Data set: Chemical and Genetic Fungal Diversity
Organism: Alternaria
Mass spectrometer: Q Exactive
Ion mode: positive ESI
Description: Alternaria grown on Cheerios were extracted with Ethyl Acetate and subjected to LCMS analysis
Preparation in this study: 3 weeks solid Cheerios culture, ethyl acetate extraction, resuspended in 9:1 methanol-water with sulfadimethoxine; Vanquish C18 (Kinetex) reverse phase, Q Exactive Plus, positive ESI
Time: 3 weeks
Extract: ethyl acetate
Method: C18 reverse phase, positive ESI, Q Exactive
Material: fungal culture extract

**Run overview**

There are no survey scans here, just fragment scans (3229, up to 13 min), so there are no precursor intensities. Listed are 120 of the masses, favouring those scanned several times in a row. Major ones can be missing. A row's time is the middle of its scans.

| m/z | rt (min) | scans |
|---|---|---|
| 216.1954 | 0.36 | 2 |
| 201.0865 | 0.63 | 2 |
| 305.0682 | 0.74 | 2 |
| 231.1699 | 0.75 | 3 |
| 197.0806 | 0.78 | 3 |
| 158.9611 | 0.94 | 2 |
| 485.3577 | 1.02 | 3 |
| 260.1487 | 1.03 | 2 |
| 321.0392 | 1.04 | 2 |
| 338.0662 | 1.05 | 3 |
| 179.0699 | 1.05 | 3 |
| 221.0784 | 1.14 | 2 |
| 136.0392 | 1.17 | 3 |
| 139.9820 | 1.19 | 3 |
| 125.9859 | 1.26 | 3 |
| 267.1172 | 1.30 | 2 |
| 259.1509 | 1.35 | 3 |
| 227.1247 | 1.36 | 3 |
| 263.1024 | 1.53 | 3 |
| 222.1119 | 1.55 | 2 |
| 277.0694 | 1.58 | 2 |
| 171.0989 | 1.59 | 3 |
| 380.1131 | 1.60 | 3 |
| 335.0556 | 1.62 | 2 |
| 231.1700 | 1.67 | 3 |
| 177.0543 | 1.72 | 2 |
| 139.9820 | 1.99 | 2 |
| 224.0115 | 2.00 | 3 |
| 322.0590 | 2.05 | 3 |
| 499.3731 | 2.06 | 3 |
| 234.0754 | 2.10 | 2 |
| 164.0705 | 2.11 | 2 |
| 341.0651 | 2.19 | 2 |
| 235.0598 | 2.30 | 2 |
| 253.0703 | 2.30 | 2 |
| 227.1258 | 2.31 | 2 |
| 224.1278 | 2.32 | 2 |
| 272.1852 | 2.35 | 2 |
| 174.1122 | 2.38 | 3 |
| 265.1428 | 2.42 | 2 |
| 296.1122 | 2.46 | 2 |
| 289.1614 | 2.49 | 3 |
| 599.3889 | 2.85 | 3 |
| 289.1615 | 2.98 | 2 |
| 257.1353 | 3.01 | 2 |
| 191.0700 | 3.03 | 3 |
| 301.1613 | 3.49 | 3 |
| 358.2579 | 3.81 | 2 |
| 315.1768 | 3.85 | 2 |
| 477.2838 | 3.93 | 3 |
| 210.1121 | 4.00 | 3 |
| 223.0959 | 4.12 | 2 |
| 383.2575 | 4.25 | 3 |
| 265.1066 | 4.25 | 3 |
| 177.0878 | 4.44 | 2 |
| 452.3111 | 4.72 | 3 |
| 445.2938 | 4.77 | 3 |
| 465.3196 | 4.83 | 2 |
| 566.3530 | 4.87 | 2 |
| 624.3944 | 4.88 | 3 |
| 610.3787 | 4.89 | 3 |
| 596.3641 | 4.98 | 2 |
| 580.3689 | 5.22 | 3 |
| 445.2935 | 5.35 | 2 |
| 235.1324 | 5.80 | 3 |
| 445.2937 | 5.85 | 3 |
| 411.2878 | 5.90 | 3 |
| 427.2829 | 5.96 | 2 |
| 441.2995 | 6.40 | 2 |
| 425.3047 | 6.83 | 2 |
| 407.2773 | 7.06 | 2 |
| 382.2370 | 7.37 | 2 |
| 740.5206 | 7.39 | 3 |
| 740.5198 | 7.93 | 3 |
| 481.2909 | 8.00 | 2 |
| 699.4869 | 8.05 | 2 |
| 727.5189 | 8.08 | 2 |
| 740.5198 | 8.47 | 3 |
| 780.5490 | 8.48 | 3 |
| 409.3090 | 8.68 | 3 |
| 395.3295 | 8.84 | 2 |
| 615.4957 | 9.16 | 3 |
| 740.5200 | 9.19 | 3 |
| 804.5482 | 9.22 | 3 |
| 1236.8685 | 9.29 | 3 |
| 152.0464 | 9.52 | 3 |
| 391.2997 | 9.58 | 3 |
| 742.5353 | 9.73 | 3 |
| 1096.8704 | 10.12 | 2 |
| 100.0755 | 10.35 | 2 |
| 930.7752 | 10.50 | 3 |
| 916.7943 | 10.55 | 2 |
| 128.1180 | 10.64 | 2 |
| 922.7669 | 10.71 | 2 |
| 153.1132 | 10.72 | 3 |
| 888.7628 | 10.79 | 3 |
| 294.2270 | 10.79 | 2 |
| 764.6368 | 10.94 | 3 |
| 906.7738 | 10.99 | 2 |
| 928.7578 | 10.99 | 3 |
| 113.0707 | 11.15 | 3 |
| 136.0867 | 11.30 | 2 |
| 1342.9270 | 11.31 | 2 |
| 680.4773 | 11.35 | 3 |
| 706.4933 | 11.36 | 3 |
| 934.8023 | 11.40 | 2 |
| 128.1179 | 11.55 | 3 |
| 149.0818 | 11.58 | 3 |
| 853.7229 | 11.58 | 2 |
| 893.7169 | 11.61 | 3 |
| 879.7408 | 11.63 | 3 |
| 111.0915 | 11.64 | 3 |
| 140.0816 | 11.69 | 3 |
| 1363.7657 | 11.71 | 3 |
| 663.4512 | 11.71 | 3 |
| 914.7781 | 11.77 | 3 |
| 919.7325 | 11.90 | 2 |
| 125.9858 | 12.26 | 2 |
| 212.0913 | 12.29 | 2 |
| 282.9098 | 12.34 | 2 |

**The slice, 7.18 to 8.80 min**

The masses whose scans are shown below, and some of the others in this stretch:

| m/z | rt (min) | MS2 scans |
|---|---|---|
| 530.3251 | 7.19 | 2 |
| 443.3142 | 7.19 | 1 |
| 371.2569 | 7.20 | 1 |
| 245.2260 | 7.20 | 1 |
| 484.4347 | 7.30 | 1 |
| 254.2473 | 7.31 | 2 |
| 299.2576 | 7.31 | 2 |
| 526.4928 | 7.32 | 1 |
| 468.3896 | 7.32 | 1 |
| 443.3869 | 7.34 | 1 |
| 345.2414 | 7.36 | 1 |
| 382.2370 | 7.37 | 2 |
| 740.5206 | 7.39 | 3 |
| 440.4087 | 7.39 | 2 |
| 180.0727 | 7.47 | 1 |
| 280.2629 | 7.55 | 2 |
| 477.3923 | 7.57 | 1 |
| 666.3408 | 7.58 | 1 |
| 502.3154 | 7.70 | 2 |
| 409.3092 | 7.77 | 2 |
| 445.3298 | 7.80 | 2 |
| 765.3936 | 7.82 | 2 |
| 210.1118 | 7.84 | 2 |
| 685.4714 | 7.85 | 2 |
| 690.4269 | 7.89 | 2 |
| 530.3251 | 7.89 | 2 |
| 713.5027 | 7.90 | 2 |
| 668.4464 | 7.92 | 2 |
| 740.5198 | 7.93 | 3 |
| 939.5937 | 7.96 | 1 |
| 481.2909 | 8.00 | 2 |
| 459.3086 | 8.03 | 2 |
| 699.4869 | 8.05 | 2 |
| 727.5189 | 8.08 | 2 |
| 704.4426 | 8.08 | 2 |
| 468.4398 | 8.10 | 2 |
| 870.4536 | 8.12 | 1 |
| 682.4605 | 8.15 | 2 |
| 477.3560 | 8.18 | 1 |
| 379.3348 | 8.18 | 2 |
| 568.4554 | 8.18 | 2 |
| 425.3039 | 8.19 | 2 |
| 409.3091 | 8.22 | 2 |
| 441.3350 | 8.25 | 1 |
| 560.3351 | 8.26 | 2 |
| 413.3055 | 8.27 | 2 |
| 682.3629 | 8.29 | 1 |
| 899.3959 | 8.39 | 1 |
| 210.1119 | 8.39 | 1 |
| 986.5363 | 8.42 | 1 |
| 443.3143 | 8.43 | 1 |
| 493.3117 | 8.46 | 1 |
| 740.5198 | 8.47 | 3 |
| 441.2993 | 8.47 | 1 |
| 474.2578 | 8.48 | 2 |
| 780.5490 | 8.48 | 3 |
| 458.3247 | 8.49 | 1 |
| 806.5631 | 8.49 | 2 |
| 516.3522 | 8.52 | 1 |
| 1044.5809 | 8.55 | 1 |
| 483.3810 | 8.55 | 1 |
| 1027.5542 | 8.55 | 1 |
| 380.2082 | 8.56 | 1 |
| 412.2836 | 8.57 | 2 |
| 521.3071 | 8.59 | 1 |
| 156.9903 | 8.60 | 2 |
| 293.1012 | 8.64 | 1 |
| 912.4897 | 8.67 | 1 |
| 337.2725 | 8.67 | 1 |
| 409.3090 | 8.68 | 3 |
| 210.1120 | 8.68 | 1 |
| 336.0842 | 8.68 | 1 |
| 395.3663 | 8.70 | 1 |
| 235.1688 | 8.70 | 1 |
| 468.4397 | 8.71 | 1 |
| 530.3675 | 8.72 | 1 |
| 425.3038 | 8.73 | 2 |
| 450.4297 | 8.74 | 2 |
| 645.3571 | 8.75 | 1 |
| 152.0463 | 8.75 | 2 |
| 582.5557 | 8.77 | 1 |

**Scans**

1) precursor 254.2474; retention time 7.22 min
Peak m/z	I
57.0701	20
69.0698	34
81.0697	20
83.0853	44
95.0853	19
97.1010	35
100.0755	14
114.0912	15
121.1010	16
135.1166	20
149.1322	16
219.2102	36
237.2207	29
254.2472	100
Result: C16H32NO+; most likely C16H31NO as [M+H]+. No structure assigned. Estimated probability 0.75. Class: Fatty Acyls.
Fragment ions:
- 254.2472: C16H32NO+ precursor
- 237.2207: C16H29O+ (NH3 lost)
- 219.2102: C16H27+ (H2O + NH3 lost)
- 135.1166: C10H15+
- 121.1010: C9H13+
- 114.0912: C6H12NO+ (C10H20 lost)
- 100.0755: C5H10NO+ (C11H22 lost)
- 97.1010: C7H13+ (C9H19NO lost)
- 95.0853: C7H11+ (C9H21NO lost)
- 83.0853: C6H11+ (C10H21NO lost)
- 81.0697: C6H9+ (C10H23NO lost)
- 69.0698: C5H9+ (C11H23NO lost)
- 57.0701: C4H9+ (C12H23NO lost)

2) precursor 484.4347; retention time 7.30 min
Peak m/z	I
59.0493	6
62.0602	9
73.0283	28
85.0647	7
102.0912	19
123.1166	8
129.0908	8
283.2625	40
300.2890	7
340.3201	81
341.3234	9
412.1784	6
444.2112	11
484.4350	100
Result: Best ion formula, uncertain: C29H58NO4+. Estimated probability 0.88.
Fragment ions:
- 484.4350: C29H58NO4+ precursor
- 340.3201: C21H42NO2+ (C8H16O2 lost)
- 300.2890: C18H38NO2+ (C11H20O2 lost)
- 283.2625: C18H35O2+
- 129.0908: C7H13O2+
- 123.1166: C9H15+
- 102.0912: C5H12NO+
- 85.0647: C5H9O+
- 73.0283: C3H5O2+
- 62.0602: C2H8NO+
- 59.0493: C3H7O+

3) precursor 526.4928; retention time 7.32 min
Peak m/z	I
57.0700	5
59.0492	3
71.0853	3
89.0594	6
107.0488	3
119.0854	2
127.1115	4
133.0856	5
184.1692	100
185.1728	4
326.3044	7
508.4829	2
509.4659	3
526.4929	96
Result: Best ion formula, uncertain: C31H64N3O3+. Estimated probability 0.70.
Ranked candidates for C31H63N3O3 [M+H]+:
- 6% CCCCCCCC(=O)NCCCNCCCCNC(=O)CCCCCCCCCCCCCCCO (in silico)
- 4% CCCCCCCCCCCCCC(O)CC(=O)NCCCCNCCCNC(=O)CCCCCCC (in silico)
- 90% not listed
Fragment ions:
- 526.4929: C31H64N3O3+ precursor
- 326.3044: C20H40NO2+
- 184.1692: C11H22NO+
- 127.1115: C8H15O+
- 57.0700: C4H9+

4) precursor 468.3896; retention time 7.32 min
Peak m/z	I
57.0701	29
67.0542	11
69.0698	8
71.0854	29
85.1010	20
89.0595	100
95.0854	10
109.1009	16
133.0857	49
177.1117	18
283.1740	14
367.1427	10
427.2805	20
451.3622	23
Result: Tentatively Hexaethylene glycol monododecyl ether, CCCCCCCCCCCCOCCOCCOCCOCCOCCOCCO or a related isomer (C24H50O7, [M+NH4]+). Estimated probability 0.54. Class: Organooxygen compounds.
Fragment ions:
- 451.3622: C24H51O7+ (NH3 lost)
- 283.1740: C12H27O7+ (C12H27N lost)
- 109.1009: C8H13+
- 95.0854: C7H11+
- 85.1010: C6H13+
- 71.0854: C5H11+
- 69.0698: C5H9+
- 67.0542: C5H7+
- 57.0701: C4H9+

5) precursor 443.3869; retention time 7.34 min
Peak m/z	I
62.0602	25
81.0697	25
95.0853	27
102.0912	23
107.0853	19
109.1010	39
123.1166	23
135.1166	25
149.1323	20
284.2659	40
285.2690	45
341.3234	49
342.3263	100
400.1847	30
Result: Ion formula C30H51O2+; adduct and structure open. Estimated probability 1.00.
Ranked candidates for C30H50O2 [M+H]+:
- 6% Betulin, C=C(C)C1CCC2(CO)CCC3(C)C(CCC4C5(C)CCC(O)C(C)(C)C5CCC43C)C12
- 5% Dipterocarpol, CC(C)=CCCC(C)(O)C1CCC2(C)C1CCC1C3(C)CCC(=O)C(C)(C)C3CCC12C
- 4% Cycloart-25-ene-3|A,24-diol, C=C(C)C(O)CCC(C)C1CCC2(C)C3CCC4C(C)(C)C(O)CCC45CC35CCC12C
- 85% not listed
Fragment ions:
- 342.3263: C25H42+•
- 149.1323: C11H17+
- 135.1166: C10H15+
- 123.1166: C9H15+
- 109.1010: C8H13+
- 107.0853: C8H11+
- 95.0853: C7H11+
- 81.0697: C6H9+

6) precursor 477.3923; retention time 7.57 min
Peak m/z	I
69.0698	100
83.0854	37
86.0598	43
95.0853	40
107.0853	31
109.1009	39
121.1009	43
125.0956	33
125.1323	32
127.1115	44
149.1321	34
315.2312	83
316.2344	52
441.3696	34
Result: C30H53O4+; most likely C30H52O4 as [M+H]+. No structure assigned. Estimated probability 0.98.
Fragment ions:
- 149.1321: C11H17+
- 127.1115: C8H15O+
- 125.1323: C9H17+
- 125.0956: C8H13O+
- 121.1009: C9H13+
- 109.1009: C8H13+
- 107.0853: C8H11+
- 95.0853: C7H11+
- 83.0854: C6H11+
- 69.0698: C5H9+

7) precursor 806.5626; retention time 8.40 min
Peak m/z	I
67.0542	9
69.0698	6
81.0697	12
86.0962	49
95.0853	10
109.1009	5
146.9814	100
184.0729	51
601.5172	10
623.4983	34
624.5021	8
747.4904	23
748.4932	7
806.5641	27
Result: C44H82NNaO8P+; most likely C44H82NO8P as [M+Na]+. No structure assigned. Estimated probability 0.84. Class: Glycerophospholipids.
Fragment ions:
- 806.5641: C44H82NNaO8P+ precursor
- 747.4904: C41H73NaO8P+ (C3H9N lost)
- 146.9814: C2H5NaO4P+
- 109.1009: C8H13+
- 95.0853: C7H11+
- 86.0962: C5H12N+
- 81.0697: C6H9+
- 69.0698: C5H9+
- 67.0542: C5H7+

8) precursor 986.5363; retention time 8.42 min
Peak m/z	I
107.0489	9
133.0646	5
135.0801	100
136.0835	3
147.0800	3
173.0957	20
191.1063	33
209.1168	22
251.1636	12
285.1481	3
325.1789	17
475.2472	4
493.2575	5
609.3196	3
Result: C60H76NO11+; most likely C60H72O11 as [M+NH4]+. No structure assigned. Estimated probability 0.74.
Ranked candidates for C60H72O11 [M+NH4]+:
- 13% CC(C)OCC(O)COc1ccc(C(C)(C)c2ccc(OCC(O)COc3ccc(C(C)(C)c4ccc(OCC(O)COc5ccc(C(C)(C)c6ccc(OCC7CO7)cc6)cc5)cc4)cc3)cc2)cc1 (in silico)
- 87% not listed
Fragment ions:
- 493.2575: C30H37O6+
- 325.1789: C21H25O3+
- 251.1636: C15H23O3+
- 209.1168: C12H17O3+
- 191.1063: C12H15O2+
- 173.0957: C12H13O+
- 135.0801: C9H11O+
- 133.0646: C9H9O+
- 107.0489: C7H7O+

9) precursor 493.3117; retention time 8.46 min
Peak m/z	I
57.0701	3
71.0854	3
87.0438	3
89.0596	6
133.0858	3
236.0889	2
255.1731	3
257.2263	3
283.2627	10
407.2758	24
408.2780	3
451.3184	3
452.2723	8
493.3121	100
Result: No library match. No formula scored well. Small ions: 133.0858 C6H13O3+, 89.0596 C4H9O2+, 87.0438 C4H7O2+, 71.0854 C5H11+, 57.0701 C4H9+. Commonly read as 89.0596 (polyethylene glycol unit), though other structures fit.

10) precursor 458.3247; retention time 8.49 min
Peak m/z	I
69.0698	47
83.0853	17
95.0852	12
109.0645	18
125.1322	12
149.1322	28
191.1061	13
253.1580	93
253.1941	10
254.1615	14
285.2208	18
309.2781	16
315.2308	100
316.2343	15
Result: Tentatively Jiangxienone, CC(C)C(C)C=CC(C)C1CCC2C(=CC(=O)OC3(C)CCC=CC3=O)C(=O)CCC21C (C28H40O4, [M+NH4]+). Estimated probability 0.56.
Ranked candidates for C28H40O4 [M+NH4]+:
- 56% Jiangxienone, CC(C)C(C)C=CC(C)C1CCC2C(=CC(=O)OC3(C)CCC=CC3=O)C(=O)CCC21C
- 44% not listed
Fragment ions:
- 315.2308: C21H31O2+ (C7H13NO2 lost)
- 309.2781: C20H37O2+ (C8H7NO2 lost)
- 285.2208: C20H29O+ (C8H15NO3 lost)
- 253.1941: C19H25+
- 253.1580: C18H21O+
- 191.1061: C12H15O2+
- 149.1322: C11H17+
- 125.1322: C9H17+
- 109.0645: C7H9O+
- 95.0852: C7H11+
- 83.0853: C6H11+
- 69.0698: C5H9+

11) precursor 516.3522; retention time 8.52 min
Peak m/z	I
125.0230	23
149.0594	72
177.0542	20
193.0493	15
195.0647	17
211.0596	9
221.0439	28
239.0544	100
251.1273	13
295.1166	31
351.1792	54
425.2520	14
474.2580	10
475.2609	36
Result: C27H50NO8+; most likely C27H46O8 as [M+NH4]+. No structure assigned. Estimated probability 0.80.
Fragment ions:
- 251.1273: C14H19O4+
- 239.0544: C11H11O6+
- 221.0439: C11H9O5+
- 211.0596: C10H11O5+
- 195.0647: C10H11O4+
- 193.0493: C10H9O4+
- 177.0542: C10H9O3+
- 149.0594: C9H9O2+
- 125.0230: C6H5O3+

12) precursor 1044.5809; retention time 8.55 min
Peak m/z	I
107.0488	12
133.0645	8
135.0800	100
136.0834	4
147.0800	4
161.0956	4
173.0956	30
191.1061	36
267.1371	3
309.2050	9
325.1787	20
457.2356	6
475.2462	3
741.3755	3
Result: C63H82NO12+; most likely C63H78O12 as [M+NH4]+. No structure assigned. Estimated probability 0.77.
Fragment ions:
- 457.2356: C30H33O4+
- 325.1787: C21H25O3+
- 309.2050: C18H29O4+
- 191.1061: C12H15O2+
- 173.0956: C12H13O+
- 135.0800: C9H11O+
- 133.0645: C9H9O+
- 107.0488: C7H7O+

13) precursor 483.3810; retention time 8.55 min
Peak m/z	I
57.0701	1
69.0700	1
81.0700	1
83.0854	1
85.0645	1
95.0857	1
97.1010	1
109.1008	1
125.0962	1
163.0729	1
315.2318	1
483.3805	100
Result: Best ion formula, uncertain: C30H52NaO3+. Another ion of the same compound would help confirm this. Estimated probability 0.61.
Fragment ions:
- 483.3805: C30H52NaO3+ precursor
- 315.2318: C21H31O2+
- 163.0729: C8H12NaO2+
- 125.0962: C8H13O+
- 109.1008: C8H13+
- 97.1010: C7H13+
- 95.0857: C7H11+
- 85.0645: C5H9O+
- 83.0854: C6H11+
- 81.0700: C6H9+
- 69.0700: C5H9+
- 57.0701: C4H9+

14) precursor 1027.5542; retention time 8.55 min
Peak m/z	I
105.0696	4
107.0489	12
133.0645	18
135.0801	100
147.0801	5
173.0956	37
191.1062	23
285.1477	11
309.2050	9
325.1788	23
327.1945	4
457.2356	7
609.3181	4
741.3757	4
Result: Appears at about the same time as scan 12, and together they fit one molecule, C63H78O12, as [M+NH4]+ there and [M+H]+ here. That would make the ion C63H79O12+.
Fragment ions:
- 609.3181: C39H45O6+
- 457.2356: C30H33O4+
- 325.1788: C21H25O3+
- 309.2050: C18H29O4+
- 285.1477: C18H21O3+
- 191.1062: C12H15O2+
- 173.0956: C12H13O+
- 147.0801: C10H11O+
- 135.0801: C9H11O+
- 133.0645: C9H9O+
- 107.0489: C7H7O+
- 105.0696: C8H9+

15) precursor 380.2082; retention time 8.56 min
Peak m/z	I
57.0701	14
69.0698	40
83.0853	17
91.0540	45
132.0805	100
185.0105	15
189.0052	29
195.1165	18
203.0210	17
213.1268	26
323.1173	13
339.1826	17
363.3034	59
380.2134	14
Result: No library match. No formula scored well. Small ions: 132.0805 C9H10N+, 91.0540 C7H7+, 83.0853 C6H11+, 69.0698 C5H9+, 57.0701 C4H9+. Commonly read as 91.0540 (benzyl or tropylium), though other structures fit.

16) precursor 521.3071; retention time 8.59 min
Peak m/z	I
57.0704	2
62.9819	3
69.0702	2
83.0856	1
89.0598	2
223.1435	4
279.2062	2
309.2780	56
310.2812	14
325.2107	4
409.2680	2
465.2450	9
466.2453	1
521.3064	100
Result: Comes out with scan 11, and the two masses fit one molecule, C27H46O8, as [M+NH4]+ there and [M+Na]+ here. So this ion is probably C27H46NaO8+.
Fragment ions:
- 521.3064: C27H46NaO8+ precursor
- 465.2450: C23H38NaO8+ (C4H8 lost)
- 309.2780: C20H37O2+

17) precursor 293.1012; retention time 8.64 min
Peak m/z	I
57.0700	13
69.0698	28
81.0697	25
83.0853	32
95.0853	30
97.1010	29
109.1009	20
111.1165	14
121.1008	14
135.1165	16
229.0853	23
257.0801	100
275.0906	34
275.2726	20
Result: Tentatively Altenuene, COc1cc(O)c2c(c1)C1=CC(O)C(O)CC1(C)OC2=O or a related isomer (C15H16O6, [M+H]+). Estimated probability 0.62.
Ranked candidates for C15H16O6 [M+H]+:
- 48% Altenuene, COc1cc(O)c2c(c1)C1=CC(O)C(O)CC1(C)OC2=O
- 52% not listed
Fragment ions:
- 275.0906: C15H15O5+ (H2O lost)
- 257.0801: C15H13O4+ (2 H2O lost)
- 229.0853: C14H13O3+ (CH2O2 + H2O lost)
- 121.1008: C9H13+ (C6H4O6 lost)
- 109.1009: C8H13+ (C7H4O6 lost)
- 97.1010: C7H13+ (C8H4O6 lost)
- 95.0853: C7H11+ (C8H6O6 lost)
- 83.0853: C6H11+
- 81.0697: C6H9+
- 69.0698: C5H9+
- 57.0700: C4H9+

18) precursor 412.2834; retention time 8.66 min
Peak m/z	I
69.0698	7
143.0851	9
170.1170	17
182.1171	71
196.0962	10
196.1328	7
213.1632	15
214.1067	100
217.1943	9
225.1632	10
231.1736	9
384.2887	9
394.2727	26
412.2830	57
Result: Ion formula C26H38NO3+; adduct and structure open. Estimated probability 0.99. Class: Prenol lipids.
Fragment ions:
- 412.2830: C26H38NO3+ precursor
- 394.2727: C26H36NO2+ (H2O lost)
- 384.2887: C25H38NO2+ (CO lost)
- 231.1736: C16H23O+ (C10H15NO2 lost)
- 225.1632: C17H21+ (C9H17NO3 lost)
- 217.1943: C16H25+ (C10H13NO3 lost)
- 213.1632: C16H21+ (C10H17NO3 lost)
- 196.1328: C11H18NO2+
- 196.0962: C10H14NO3+
- 182.1171: C10H16NO2+
- 170.1170: C9H16NO2+
- 143.0851: C11H11+
- 69.0698: C5H9+

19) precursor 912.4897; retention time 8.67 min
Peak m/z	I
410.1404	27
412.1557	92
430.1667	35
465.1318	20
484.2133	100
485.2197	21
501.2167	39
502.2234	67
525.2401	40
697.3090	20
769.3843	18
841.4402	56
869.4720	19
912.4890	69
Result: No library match. No formula scored well.

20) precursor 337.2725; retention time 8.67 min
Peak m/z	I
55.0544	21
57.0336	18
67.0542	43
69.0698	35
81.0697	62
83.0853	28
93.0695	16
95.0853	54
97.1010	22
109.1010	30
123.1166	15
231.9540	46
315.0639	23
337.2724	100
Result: Probably MG 18:2, C21H38O4, as [M+H-H2O]+. Estimated probability 0.73.
Fragment ions:
- 337.2724: C21H37O3+ precursor
- 123.1166: C9H15+
- 109.1010: C8H13+
- 97.1010: C7H13+
- 95.0853: C7H11+
- 93.0695: C7H9+
- 83.0853: C6H11+
- 81.0697: C6H9+
- 69.0698: C5H9+
- 67.0542: C5H7+
- 57.0336: C3H5O+
- 55.0544: C4H7+

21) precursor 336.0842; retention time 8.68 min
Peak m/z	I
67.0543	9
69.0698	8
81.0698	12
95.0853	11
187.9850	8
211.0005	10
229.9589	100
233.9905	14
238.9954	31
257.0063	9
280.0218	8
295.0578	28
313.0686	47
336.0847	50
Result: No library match. No formula scored well. Small ions: 95.0853 C7H11+, 81.0698 C6H9+, 69.0698 C5H9+, 67.0543 C5H7+.

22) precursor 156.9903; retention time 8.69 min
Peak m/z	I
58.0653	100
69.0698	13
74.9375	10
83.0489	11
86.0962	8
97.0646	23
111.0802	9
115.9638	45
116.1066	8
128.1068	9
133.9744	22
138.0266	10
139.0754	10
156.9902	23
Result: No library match. No formula scored well.

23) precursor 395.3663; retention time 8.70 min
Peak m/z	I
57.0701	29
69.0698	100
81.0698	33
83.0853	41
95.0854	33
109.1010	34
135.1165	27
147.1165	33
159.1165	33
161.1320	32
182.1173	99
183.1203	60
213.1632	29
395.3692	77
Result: Best ion formula, uncertain: C29H47+. Estimated probability 0.78.
Ranked candidates for C29H50O2 [M+H-2H2O]+:
- 6% CCC(CCC(C)C1CCC2C3CC=C4CC(O)CCC4(C)C3CC(O)C12C)C(C)C
- 4% Ikshusterol, CCC(CCC(C)C1CCC2C3C(O)C=C4CC(O)CCC4(C)C3CCC12C)C(C)C
- 90% not listed
Fragment ions:
- 395.3692: C29H47+ precursor
- 213.1632: C16H21+ (C13H26 lost)
- 161.1320: C12H17+
- 159.1165: C12H15+
- 147.1165: C11H15+
- 135.1165: C10H15+
- 109.1010: C8H13+
- 95.0854: C7H11+
- 83.0853: C6H11+
- 81.0698: C6H9+
- 69.0698: C5H9+
- 57.0701: C4H9+

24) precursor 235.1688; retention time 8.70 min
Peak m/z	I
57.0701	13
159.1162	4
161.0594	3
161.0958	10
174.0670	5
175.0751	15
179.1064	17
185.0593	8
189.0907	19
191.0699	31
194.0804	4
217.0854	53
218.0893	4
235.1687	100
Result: Ion formula C15H23O2+; adduct and structure open. This scan alone may not settle the call.

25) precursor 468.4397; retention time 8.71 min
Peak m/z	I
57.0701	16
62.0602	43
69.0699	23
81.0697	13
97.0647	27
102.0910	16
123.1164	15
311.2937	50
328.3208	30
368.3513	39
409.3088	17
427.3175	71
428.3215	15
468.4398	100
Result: C29H58NO3+; most likely C29H57NO3 as [M+H]+. No structure assigned. This scan alone may not settle the call. Estimated probability 0.80.
Ranked candidates for C29H57NO3 [M+H]+:
- 36% CCCCCCCCCCCCCCCCCC(=O)OCCN1C(C)(C)CC(O)CC1(C)C
- 64% not listed
Fragment ions:
- 468.4398: C29H58NO3+ precursor
- 368.3513: C23H46NO2+ (C6H12O lost)
- 328.3208: C20H42NO2+ (C9H16O lost)
- 311.2937: C20H39O2+ (C9H19NO lost)
- 123.1164: C9H15+
- 102.0910: C5H12NO+
- 97.0647: C6H9O+
- 81.0697: C6H9+
- 69.0699: C5H9+
- 62.0602: C2H8NO+
- 57.0701: C4H9+

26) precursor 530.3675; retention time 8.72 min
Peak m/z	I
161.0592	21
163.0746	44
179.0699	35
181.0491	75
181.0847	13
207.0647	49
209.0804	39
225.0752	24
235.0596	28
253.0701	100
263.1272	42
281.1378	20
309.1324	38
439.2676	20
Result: C28H52NO8+; most likely C28H48O8 as [M+NH4]+. No structure assigned. Estimated probability 0.87.
Fragment ions:
- 281.1378: C15H21O5+
- 263.1272: C15H19O4+
- 253.0701: C12H13O6+
- 235.0596: C12H11O5+
- 225.0752: C11H13O5+
- 209.0804: C11H13O4+
- 207.0647: C11H11O4+
- 181.0847: C10H13O3+
- 181.0491: C9H9O4+
- 179.0699: C10H11O3+
- 163.0746: C10H11O2+
- 161.0592: C10H9O2+

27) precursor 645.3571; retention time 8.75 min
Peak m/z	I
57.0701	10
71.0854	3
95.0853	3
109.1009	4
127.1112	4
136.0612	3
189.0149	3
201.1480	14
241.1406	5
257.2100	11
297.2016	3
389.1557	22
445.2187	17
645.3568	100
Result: C34H54NaO10+; most likely C34H54O10 as [M+Na]+. No structure assigned. Estimated probability 0.81.
Fragment ions:
- 645.3568: C34H54NaO10+ precursor
- 445.2187: C23H34NaO7+
- 389.1557: C19H26NaO7+
- 257.2100: C15H29O3+
- 241.1406: C11H22NaO4+
- 201.1480: C11H21O3+
- 189.0149: C8H6NaO4+
- 127.1112: C8H15O+
- 109.1009: C8H13+
- 95.0853: C7H11+
- 71.0854: C5H11+
- 57.0701: C4H9+

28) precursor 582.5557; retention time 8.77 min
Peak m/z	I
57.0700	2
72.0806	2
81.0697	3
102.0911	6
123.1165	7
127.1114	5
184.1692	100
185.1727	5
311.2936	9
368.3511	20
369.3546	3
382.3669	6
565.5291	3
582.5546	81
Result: Best ion formula, uncertain: C35H72N3O3+. This scan alone may not settle the call. Estimated probability 0.72.
Fragment ions:
- 582.5546: C35H72N3O3+ precursor
- 382.3669: C24H48NO2+
- 368.3511: C23H46NO2+
- 311.2936: C20H39O2+
- 184.1692: C11H22NO+
- 127.1114: C8H15O+
- 123.1165: C9H15+
- 102.0911: C5H12NO+

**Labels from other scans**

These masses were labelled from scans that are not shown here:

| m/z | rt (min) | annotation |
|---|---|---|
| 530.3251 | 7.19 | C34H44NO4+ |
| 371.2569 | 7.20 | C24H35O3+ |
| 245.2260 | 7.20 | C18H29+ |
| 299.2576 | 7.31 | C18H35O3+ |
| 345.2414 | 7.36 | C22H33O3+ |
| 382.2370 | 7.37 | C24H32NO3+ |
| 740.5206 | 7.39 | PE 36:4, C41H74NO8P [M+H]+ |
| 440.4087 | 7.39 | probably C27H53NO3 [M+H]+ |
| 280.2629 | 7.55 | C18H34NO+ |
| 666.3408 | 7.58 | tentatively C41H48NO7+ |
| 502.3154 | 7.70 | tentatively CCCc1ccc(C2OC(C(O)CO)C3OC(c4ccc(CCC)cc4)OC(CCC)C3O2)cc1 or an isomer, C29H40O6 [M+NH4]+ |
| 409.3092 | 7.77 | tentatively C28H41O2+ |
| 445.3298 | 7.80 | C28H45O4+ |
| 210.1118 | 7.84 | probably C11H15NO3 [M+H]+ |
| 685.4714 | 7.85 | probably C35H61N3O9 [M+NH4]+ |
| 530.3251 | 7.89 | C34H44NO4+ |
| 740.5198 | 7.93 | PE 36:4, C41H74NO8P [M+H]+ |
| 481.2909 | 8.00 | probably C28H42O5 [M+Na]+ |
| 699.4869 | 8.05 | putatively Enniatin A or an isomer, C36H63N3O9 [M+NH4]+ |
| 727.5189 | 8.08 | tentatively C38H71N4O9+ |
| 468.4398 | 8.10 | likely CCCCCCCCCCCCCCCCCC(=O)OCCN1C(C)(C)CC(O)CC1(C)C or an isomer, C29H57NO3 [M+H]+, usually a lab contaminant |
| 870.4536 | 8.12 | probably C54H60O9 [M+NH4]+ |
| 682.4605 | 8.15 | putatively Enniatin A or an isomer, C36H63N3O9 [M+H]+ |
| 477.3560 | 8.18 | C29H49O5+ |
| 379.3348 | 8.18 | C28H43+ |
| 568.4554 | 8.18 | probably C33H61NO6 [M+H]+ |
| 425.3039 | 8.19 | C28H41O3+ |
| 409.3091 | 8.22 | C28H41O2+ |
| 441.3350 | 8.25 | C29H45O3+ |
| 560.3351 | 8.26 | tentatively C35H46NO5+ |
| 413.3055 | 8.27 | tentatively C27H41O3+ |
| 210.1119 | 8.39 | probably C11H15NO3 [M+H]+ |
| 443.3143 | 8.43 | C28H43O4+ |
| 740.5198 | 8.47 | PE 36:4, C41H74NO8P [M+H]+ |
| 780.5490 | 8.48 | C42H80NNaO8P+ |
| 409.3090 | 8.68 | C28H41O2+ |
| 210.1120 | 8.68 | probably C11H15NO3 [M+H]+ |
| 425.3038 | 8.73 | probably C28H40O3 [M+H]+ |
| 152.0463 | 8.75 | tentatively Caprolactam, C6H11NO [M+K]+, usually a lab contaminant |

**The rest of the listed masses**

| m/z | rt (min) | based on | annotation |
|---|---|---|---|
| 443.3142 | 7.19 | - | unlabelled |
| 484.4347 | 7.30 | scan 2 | tentatively C29H58NO4+ |
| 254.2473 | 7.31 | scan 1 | probably C16H31NO [M+H]+ |
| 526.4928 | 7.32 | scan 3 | tentatively C31H64N3O3+ |
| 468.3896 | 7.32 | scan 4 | tentatively Hexaethylene glycol monododecyl ether or an isomer, C24H50O7 [M+NH4]+, usually a lab contaminant |
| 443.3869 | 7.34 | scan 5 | C30H51O2+ |
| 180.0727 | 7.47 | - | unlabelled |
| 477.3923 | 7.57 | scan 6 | probably C30H52O4 [M+H]+ |
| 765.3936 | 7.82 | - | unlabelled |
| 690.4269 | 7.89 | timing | probably [M+Na]+ of the molecule that gives 685.4714 (C35H61N3O9) |
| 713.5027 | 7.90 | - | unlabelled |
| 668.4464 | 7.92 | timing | probably [M+H]+ of the molecule that gives 685.4714 (C35H61N3O9) |
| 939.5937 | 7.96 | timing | probably [2M+Na]+ of the molecule that gives 481.2909 (C28H42O5) |
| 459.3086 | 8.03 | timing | probably [M+H]+ of the molecule that gives 481.2909 (C28H42O5) |
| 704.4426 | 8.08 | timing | probably [M+Na]+ of the molecule that gives 682.4605 (putatively Enniatin A or an isomer) |
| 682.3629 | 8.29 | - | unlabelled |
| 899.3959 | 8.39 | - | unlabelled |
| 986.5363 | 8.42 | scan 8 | probably C60H72O11 [M+NH4]+ |
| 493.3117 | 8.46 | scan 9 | unlabelled |
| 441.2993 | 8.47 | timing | probably [M+H]+ of the molecule that gives 458.3247 (tentatively Jiangxienone) |
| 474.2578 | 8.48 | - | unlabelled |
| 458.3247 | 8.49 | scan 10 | tentatively Jiangxienone, C28H40O4 [M+NH4]+ |
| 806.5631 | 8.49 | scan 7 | probably C44H82NO8P [M+Na]+ |
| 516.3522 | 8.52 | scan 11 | probably C27H46O8 [M+NH4]+ |
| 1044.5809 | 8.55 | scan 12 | probably C63H78O12 [M+NH4]+ |
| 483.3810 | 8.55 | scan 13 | tentatively C30H52NaO3+ |
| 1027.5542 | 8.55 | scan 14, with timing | probably [M+H]+ of the molecule that gives 1044.5809 (C63H78O12) |
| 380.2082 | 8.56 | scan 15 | unlabelled |
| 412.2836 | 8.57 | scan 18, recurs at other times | C26H38NO3+ (perhaps background, or a peak's tail) |
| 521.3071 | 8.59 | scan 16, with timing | probably [M+Na]+ of the molecule that gives 516.3522 (C27H46O8) |
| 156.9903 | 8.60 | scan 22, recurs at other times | unlabelled (perhaps background, or a peak's tail) |
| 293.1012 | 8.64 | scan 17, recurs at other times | tentatively Altenuene or an isomer, C15H16O6 [M+H]+ (perhaps background, or a peak's tail) |
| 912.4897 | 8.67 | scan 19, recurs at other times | unlabelled (perhaps background, or a peak's tail) |
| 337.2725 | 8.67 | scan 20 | likely MG 18:2, C21H38O4 [M+H-H2O]+ |
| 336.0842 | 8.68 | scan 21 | unlabelled |
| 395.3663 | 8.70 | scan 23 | tentatively C29H47+ |
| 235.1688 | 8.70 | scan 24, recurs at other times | probably C15H23O2+ (perhaps background, or a peak's tail) |
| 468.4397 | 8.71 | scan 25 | probably C29H57NO3 [M+H]+ |
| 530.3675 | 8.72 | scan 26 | probably C28H48O8 [M+NH4]+ |
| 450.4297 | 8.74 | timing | probably [M+H-H2O]+ of the molecule that gives 468.4397 (C29H57NO3) |
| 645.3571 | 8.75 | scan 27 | probably C34H54O10 [M+Na]+ |
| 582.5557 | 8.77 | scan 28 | tentatively C35H72N3O3+ |

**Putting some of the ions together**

- At 7.85 min, 3 masses probably come from one molecule, C35H61N3O9: 685.4714 [M+NH4]+, 668.4464 [M+H]+ and 690.4269 [M+Na]+.
- At 8.00 min, 3 masses probably come from one molecule, C28H42O5: 481.2909 [M+Na]+, 459.3086 [M+H]+ and 939.5937 [2M+Na]+.
- At 8.15 min, 2 masses probably come from one molecule, putatively Enniatin A or an isomer (C36H63N3O9): 682.4605 [M+H]+ and 704.4426 [M+Na]+.
- At 8.49 min, 2 masses probably come from one molecule, tentatively Jiangxienone (C28H40O4): 458.3247 [M+NH4]+ and 441.2993 [M+H]+.
- At 8.52 min, 2 masses probably come from one molecule, C27H46O8: 516.3522 [M+NH4]+ and 521.3071 [M+Na]+.
- At 8.55 min, 2 masses probably come from one molecule, C63H78O12: 1044.5809 [M+NH4]+ and 1027.5542 [M+H]+.
- At 8.71 min, 2 masses probably come from one molecule, C29H57NO3: 468.4397 [M+H]+ and 450.4297 [M+H-H2O]+.